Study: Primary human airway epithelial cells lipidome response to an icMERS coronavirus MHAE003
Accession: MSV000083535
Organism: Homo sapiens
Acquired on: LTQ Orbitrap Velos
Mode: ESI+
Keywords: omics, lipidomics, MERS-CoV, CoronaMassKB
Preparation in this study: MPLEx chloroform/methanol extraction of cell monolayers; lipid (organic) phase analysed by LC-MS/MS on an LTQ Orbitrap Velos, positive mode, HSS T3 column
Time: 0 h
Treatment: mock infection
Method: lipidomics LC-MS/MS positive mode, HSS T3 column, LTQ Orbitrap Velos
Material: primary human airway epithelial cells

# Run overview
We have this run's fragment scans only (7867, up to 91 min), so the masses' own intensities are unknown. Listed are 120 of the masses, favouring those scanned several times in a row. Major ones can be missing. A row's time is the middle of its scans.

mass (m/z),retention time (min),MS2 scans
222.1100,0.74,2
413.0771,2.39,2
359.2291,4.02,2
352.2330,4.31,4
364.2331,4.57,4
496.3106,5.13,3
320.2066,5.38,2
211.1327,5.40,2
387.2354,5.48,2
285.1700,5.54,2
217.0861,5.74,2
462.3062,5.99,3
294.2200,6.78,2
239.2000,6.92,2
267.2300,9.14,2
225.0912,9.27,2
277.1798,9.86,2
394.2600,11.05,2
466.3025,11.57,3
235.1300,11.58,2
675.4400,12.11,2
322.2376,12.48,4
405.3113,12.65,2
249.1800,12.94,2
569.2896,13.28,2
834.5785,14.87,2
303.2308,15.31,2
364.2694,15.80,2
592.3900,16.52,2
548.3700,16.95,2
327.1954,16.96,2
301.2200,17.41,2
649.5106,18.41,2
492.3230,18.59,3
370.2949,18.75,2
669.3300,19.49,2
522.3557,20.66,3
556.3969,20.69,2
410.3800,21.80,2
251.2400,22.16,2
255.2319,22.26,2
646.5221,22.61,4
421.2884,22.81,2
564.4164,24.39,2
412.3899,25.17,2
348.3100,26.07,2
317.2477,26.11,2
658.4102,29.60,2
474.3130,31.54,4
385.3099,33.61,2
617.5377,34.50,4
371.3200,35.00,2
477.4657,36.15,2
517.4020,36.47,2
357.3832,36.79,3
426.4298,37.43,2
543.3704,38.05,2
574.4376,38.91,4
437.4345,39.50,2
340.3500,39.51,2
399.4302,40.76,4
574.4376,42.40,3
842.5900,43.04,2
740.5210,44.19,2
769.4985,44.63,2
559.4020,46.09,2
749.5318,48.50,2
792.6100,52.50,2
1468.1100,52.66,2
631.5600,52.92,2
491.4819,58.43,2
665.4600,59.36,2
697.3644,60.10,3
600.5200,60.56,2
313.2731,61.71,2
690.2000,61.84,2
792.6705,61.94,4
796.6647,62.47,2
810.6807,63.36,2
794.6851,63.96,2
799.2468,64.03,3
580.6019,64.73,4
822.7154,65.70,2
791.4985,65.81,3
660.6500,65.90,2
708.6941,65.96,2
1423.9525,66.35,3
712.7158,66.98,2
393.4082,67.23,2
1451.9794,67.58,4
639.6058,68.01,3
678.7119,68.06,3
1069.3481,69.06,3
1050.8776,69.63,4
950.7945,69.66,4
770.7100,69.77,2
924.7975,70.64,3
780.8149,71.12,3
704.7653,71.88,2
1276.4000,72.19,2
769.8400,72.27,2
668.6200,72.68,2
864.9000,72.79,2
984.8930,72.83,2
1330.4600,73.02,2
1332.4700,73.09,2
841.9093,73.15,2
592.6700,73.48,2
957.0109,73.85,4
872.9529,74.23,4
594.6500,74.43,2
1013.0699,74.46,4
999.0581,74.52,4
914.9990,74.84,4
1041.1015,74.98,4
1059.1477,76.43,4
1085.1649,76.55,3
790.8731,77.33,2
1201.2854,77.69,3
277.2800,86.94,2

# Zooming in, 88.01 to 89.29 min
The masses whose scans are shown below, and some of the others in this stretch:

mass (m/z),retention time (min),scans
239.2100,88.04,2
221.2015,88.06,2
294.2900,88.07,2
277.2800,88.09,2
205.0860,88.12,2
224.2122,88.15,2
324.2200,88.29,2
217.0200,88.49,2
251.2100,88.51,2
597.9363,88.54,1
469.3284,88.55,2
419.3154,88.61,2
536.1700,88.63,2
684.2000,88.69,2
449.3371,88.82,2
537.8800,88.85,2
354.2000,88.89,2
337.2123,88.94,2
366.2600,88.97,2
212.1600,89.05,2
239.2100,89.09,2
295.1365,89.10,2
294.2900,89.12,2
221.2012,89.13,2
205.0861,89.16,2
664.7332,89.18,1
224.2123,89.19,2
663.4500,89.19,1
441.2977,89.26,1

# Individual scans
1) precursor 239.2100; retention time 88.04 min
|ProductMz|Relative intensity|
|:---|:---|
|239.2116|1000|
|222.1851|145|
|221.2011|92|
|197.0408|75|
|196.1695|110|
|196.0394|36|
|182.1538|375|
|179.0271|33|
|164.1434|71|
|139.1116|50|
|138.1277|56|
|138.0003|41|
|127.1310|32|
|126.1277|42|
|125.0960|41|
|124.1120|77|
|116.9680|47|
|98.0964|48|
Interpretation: C14H27N2O+; most likely C14H26N2O as [M+H]+. No structure assigned.
Annotated peaks: 239.2116 C14H27N2O+ precursor | 222.1851 C14H24NO+ | 221.2011 C14H25N2+ | 196.1695 C12H22NO+ | 182.1538 C11H20NO+ | 164.1434 C11H18N+ | 139.1116 C9H15O+ | 138.1277 C9H16N+ | 126.1277 C8H16N+ | 125.0960 C8H13O+ | 124.1120 C8H14N+ | 98.0964 C6H12N+

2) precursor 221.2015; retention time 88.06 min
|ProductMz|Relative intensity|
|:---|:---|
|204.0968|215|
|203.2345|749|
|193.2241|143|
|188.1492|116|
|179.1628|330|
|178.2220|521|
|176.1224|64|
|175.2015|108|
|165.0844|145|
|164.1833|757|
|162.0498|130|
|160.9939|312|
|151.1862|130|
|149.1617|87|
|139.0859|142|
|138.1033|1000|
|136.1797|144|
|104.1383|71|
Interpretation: Best ion formula, uncertain: C14H25N2+. This ion alone may not settle the call. Much of the strong signal is not assigned to this ion.

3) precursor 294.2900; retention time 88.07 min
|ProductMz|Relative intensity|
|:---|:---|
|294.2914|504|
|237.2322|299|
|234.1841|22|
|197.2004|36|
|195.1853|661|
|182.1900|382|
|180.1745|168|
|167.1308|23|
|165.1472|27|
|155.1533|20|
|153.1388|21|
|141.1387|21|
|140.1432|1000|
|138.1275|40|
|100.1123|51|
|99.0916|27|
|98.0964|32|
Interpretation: C18H36N3+; most likely C18H35N3 as [M+H]+. No structure assigned.
Annotated peaks: 294.2914 C18H36N3+ precursor | 237.2322 C15H29N2+ | 195.1853 C12H23N2+ | 182.1900 C12H24N+ | 180.1745 C12H22N+ | 140.1432 C9H18N+ | 100.1123 C6H14N+

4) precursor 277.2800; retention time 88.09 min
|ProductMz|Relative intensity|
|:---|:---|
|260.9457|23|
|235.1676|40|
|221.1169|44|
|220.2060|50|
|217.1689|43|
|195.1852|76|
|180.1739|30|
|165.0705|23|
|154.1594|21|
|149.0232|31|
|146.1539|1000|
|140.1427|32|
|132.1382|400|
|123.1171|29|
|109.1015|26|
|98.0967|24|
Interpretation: No confident match or formula.

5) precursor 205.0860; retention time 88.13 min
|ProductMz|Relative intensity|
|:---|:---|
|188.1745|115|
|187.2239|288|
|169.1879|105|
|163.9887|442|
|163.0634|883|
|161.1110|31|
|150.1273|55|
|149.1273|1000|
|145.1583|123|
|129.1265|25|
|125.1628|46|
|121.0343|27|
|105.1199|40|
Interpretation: Unassigned.

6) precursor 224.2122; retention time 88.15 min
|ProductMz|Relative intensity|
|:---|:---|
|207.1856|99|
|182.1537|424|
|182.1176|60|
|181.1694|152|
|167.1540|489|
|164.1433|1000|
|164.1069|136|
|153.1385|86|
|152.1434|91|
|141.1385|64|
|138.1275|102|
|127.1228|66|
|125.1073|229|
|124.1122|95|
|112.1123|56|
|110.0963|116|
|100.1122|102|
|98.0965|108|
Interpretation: C13H26N3+; most likely C13H25N3 as [M+H]+. No structure assigned.
Annotated peaks: 207.1856 C13H23N2+ | 181.1694 C11H21N2+ | 167.1540 C10H19N2+ | 164.1433 C11H18N+ | 153.1385 C9H17N2+ | 152.1434 C10H18N+ | 141.1385 C8H17N2+ | 138.1275 C9H16N+ | 127.1228 C7H15N2+ | 125.1073 C7H13N2+ | 124.1122 C8H14N+ | 112.1123 C7H14N+ | 110.0963 C7H12N+ | 100.1122 C6H14N+ | 98.0965 C6H12N+
Ranked candidates for C13H25N3 [M+H]+: CC(C)C1N2CC3(C)CN1CC(C)(C2)C3N: 0.11 | not listed: 0.89

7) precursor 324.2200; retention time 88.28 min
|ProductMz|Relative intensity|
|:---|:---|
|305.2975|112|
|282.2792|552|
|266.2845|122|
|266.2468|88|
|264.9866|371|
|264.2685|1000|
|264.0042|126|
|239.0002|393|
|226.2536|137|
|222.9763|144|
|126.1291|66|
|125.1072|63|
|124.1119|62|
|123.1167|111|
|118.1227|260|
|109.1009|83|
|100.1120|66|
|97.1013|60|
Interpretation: Fragments with one fitting formula: 125.1072 C7H13N2+, 124.1119 C8H14N+, 123.1167 C9H15+, 118.1227 C6H16NO+, 109.1009 C8H13+, 100.1120 C6H14N+, 97.1013 C7H13+.

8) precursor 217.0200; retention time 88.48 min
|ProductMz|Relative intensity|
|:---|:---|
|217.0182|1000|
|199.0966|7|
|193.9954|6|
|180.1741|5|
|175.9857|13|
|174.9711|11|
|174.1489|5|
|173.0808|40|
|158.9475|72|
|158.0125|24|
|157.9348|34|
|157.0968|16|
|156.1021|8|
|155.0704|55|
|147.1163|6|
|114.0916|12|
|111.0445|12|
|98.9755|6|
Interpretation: Unassigned.

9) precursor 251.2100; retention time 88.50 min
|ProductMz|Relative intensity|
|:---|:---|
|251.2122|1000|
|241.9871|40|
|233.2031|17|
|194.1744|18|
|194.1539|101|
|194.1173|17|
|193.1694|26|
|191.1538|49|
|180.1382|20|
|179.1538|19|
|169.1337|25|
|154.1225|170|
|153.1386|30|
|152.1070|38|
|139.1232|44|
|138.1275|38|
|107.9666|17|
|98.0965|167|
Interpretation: Candidate ion formulas, none certain: C15H27N2O+ 0.86. The first would be C15H26N2O as [M+H]+. Under C15H27N2O+: fragment formulas: 194.1539 C12H20NO+, 193.1694 C12H21N2+, 191.1538 C12H19N2+, 180.1382 C11H18NO+, 179.1538 C11H19N2+, 169.1337 C9H17N2O+, 154.1225 C9H16NO+, 153.1386 C9H17N2+, 152.1070 C9H14NO+, 139.1232 C8H15N2+, 138.1275 C9H16N+, 98.0965 C6H12N+.

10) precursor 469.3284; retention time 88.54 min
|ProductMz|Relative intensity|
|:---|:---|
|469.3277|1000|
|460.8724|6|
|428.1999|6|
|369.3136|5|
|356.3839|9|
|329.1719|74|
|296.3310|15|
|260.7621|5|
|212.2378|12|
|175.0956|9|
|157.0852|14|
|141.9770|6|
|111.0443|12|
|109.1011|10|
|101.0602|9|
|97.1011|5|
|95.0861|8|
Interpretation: Best ion formula, uncertain: C28H46NaO4+.
Annotated peaks: 469.3277 C28H46NaO4+ precursor | 329.1719 C18H26NaO4+ | 175.0956 C8H15O4+ | 157.0852 C8H13O3+ | 111.0443 C6H7O2+ | 109.1011 C8H13+ | 101.0602 C5H9O2+ | 97.1011 C7H13+ | 95.0861 C7H11+

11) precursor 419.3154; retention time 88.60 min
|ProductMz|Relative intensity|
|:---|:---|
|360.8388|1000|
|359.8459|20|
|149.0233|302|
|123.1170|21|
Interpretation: C26H43O4+; most likely C26H42O4 as [M+H]+. No structure assigned. Much of the strong signal is not assigned to this ion.

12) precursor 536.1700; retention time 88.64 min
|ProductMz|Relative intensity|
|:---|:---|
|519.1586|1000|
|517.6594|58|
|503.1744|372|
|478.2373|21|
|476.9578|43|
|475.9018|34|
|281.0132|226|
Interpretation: Reads as siloxane background ion. A better scan would help confirm this.

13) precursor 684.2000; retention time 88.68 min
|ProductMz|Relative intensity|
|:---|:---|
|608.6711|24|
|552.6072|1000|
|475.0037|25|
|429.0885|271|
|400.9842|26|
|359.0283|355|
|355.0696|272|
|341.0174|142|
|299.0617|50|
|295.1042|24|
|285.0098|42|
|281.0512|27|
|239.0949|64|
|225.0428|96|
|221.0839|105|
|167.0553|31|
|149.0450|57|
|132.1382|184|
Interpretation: Reads as siloxane background ion.

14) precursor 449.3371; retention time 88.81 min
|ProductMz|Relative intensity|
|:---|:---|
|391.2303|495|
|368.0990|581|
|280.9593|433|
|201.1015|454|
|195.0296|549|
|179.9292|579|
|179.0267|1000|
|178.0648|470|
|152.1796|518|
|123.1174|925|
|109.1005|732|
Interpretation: Best ion formula, uncertain: C26H45N2O4+. A better scan would help confirm this.

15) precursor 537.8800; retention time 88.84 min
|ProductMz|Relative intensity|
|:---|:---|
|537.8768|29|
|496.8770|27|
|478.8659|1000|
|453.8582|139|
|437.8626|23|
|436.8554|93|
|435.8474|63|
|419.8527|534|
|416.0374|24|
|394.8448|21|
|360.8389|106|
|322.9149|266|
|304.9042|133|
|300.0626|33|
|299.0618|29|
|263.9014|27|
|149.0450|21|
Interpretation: Reads as inorganic or metal-containing ion.

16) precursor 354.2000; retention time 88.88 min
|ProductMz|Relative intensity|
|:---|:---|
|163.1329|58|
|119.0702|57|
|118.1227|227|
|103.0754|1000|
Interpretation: Candidate ion formulas, none certain: C17H28N3O5+ 0.12. Fragments with one fitting formula: 163.1329 C8H19O3+, 119.0702 C5H11O3+, 118.1227 C6H16NO+.

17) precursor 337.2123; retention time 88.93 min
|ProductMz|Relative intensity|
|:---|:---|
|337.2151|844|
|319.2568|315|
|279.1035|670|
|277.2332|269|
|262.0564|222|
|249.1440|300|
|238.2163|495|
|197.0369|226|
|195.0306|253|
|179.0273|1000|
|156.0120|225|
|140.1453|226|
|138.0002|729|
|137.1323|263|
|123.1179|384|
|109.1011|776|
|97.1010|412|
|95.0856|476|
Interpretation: Fragments with one fitting formula: 137.1323 C10H17+, 123.1179 C9H15+, 109.1011 C8H13+, 97.1010 C7H13+, 95.0856 C7H11+.

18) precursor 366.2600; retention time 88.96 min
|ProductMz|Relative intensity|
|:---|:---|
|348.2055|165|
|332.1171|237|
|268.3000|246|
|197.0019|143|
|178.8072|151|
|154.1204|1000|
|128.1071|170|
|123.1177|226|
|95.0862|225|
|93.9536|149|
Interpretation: Fragments with one fitting formula: 123.1177 C9H15+, 95.0862 C7H11+.

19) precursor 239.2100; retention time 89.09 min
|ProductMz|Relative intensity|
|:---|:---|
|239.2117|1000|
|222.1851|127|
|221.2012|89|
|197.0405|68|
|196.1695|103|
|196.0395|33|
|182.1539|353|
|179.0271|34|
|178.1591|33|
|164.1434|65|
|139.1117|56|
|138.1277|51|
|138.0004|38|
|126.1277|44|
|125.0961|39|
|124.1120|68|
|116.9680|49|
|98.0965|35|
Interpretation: C14H27N2O+; most likely C14H26N2O as [M+H]+. No structure assigned.
Annotated peaks: 239.2117 C14H27N2O+ precursor | 222.1851 C14H24NO+ | 221.2012 C14H25N2+ | 196.1695 C12H22NO+ | 182.1539 C11H20NO+ | 178.1591 C12H20N+ | 164.1434 C11H18N+ | 139.1117 C9H15O+ | 138.1277 C9H16N+ | 126.1277 C8H16N+ | 125.0961 C8H13O+ | 124.1120 C8H14N+ | 98.0965 C6H12N+

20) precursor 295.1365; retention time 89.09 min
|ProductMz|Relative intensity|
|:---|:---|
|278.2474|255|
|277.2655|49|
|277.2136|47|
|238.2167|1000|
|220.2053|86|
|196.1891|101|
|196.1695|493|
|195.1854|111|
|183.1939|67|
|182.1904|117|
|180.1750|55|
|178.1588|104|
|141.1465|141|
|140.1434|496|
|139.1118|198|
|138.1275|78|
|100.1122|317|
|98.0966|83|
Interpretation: Fragments with one fitting formula: 100.1122 C6H14N+, 98.0966 C6H12N+.

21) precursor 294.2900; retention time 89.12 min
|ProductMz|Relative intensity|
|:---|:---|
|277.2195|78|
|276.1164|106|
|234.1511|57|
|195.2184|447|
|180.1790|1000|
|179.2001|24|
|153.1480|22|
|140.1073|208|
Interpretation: The ion is C18H36N3+. A better scan would help confirm this. Much of the strong signal is not assigned to this ion.

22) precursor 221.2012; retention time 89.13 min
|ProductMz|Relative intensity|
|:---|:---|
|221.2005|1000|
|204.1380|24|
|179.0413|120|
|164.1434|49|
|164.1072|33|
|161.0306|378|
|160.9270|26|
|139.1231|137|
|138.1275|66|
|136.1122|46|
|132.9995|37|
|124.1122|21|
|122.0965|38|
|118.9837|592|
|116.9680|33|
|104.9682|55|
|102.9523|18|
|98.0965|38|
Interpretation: Best ion formula, uncertain: C14H25N2+. This ion alone may not settle the call.

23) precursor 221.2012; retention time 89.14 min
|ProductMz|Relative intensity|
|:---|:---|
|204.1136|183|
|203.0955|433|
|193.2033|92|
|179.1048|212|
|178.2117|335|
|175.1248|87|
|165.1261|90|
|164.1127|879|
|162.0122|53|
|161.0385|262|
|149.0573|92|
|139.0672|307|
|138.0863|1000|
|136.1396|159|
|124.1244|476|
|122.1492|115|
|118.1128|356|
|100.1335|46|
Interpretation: Best ion formula, uncertain: C14H25N2+. This ion alone may not settle the call. Much of the strong signal is not assigned to this ion.

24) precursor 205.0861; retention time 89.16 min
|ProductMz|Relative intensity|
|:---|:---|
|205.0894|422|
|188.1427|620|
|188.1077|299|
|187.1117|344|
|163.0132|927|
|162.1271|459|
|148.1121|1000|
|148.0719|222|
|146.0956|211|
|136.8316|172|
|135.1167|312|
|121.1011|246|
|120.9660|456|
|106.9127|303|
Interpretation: No annotation.

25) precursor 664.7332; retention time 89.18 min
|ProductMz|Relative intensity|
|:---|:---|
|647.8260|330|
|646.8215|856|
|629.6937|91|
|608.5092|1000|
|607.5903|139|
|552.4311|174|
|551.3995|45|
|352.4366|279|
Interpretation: Reads as inorganic or metal-containing ion.

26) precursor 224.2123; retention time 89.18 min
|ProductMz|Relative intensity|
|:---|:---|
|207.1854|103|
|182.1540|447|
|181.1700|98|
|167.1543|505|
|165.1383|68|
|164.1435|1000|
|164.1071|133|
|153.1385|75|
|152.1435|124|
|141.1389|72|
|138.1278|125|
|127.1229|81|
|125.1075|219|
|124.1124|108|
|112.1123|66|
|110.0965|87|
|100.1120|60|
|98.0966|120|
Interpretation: C13H26N3+; most likely C13H25N3 as [M+H]+. No structure assigned.
Annotated peaks: 207.1854 C13H23N2+ | 181.1700 C11H21N2+ | 167.1543 C10H19N2+ | 165.1383 C10H17N2+ | 164.1435 C11H18N+ | 153.1385 C9H17N2+ | 152.1435 C10H18N+ | 141.1389 C8H17N2+ | 138.1278 C9H16N+ | 127.1229 C7H15N2+ | 125.1075 C7H13N2+ | 124.1124 C8H14N+ | 112.1123 C7H14N+ | 110.0965 C7H12N+ | 100.1120 C6H14N+ | 98.0966 C6H12N+
Ranked candidates for C13H25N3 [M+H]+: CC(C)C1N2CC3(C)CN1CC(C)(C2)C3N: 0.11 | not listed: 0.89

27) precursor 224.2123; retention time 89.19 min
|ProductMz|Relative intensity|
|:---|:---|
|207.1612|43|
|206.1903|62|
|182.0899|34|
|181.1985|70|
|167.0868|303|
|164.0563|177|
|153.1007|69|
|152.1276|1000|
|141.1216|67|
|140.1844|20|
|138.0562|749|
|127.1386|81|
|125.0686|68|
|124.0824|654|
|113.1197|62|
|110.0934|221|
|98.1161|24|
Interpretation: The ion is C13H26N3+. A better scan would help confirm this. Much of the strong signal is not assigned to this ion.

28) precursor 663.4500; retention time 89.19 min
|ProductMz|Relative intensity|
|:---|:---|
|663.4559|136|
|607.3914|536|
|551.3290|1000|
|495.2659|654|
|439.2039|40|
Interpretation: Likely Tris(2,4-di-tert-butylphenyl)phosphate, CC(C)(C)c1ccc(OP(=O)(Oc2ccc(C(C)(C)C)cc2C(C)(C)C)Oc2ccc(C(C)(C)C)cc2C(C)(C)C)c(C(C)(C)C)c1 (C42H63O4P, [M+H]+).
Annotated peaks: 663.4559 C42H64O4P+ precursor | 607.3914 C38H56O4P+ | 551.3290 C34H48O4P+ | 495.2659 C30H40O4P+ | 439.2039 C26H32O4P+
Ranked candidates for C42H63O4P [M+H]+: Tris(2,4-di-tert-butylphenyl)phosphate, CC(C)(C)c1ccc(OP(=O)(Oc2ccc(C(C)(C)C)cc2C(C)(C)C)Oc2ccc(C(C)(C)C)cc2C(C)(C)C)c(C(C)(C)C)c1: 0.80 | tris(3,5-ditert-butylphenyl) phosphate, CC(C)(C)c1cc(OP(=O)(Oc2cc(C(C)(C)C)cc(C(C)(C)C)c2)Oc2cc(C(C)(C)C)cc(C(C)(C)C)c2)cc(C(C)(C)C)c1: 0.04 | not listed: 0.16

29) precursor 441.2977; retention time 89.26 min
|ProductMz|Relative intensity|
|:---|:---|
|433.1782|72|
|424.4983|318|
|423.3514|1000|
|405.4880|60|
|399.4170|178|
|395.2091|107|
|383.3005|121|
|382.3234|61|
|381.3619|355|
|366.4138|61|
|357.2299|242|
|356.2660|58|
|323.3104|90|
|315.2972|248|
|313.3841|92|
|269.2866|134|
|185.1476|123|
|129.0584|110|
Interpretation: Best ion formula, uncertain: C26H42NaO4+. This ion alone may not settle the call. Much of the strong signal is not assigned to this ion.

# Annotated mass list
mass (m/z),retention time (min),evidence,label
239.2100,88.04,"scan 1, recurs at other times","probably C14H26N2O [M+H]+ (perhaps background, or a peak's tail)"
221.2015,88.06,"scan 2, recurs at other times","tentatively C14H25N2+ (the spectrum may be mixed) (perhaps background, or a peak's tail)"
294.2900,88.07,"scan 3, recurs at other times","probably C18H35N3 [M+H]+ (perhaps background, or a peak's tail)"
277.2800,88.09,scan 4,no label
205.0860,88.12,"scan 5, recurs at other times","no label (perhaps background, or a peak's tail)"
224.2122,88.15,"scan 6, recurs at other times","probably C13H25N3 [M+H]+ (perhaps background, or a peak's tail)"
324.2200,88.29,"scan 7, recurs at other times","no label (perhaps background, or a peak's tail)"
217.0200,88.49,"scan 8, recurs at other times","no label (perhaps background, or a peak's tail)"
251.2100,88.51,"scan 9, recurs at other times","no label (perhaps background, or a peak's tail)"
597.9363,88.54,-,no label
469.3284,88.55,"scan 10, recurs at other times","tentatively C28H46NaO4+ (perhaps background, or a peak's tail)"
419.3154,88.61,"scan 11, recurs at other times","probably C26H42O4 [M+H]+ (the spectrum may be mixed) (perhaps background, or a peak's tail)"
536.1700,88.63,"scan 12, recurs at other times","probably a siloxane background ion (perhaps background, or a peak's tail)"
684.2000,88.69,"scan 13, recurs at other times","probably a siloxane background ion (perhaps background, or a peak's tail)"
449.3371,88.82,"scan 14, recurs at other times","tentatively C26H45N2O4+ (perhaps background, or a peak's tail)"
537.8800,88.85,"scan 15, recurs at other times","probably an inorganic or metal-containing ion (perhaps background, or a peak's tail)"
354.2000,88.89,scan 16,no label
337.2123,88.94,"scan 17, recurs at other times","no label (perhaps background, or a peak's tail)"
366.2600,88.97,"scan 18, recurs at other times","no label (perhaps background, or a peak's tail)"
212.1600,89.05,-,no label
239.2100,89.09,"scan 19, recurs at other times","probably C14H26N2O [M+H]+ (perhaps background, or a peak's tail)"
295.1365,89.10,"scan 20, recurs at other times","no label (perhaps background, or a peak's tail)"
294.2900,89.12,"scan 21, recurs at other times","probably C18H36N3+ (the spectrum may be mixed) (perhaps background, or a peak's tail)"
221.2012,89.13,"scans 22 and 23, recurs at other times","tentatively C14H25N2+ (perhaps background, or a peak's tail)"
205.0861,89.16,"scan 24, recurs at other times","no label (perhaps background, or a peak's tail)"
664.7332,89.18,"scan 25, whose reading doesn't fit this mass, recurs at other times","no label (perhaps background, or a peak's tail)"
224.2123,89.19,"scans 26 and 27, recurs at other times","probably C13H25N3 [M+H]+ (perhaps background, or a peak's tail)"
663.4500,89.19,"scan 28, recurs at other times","likely Tris(2,4-di-tert-butylphenyl)phosphate, C42H63O4P [M+H]+, usually a lab contaminant (perhaps background, or a peak's tail)"
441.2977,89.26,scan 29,tentatively C26H42NaO4+ (the spectrum may be mixed)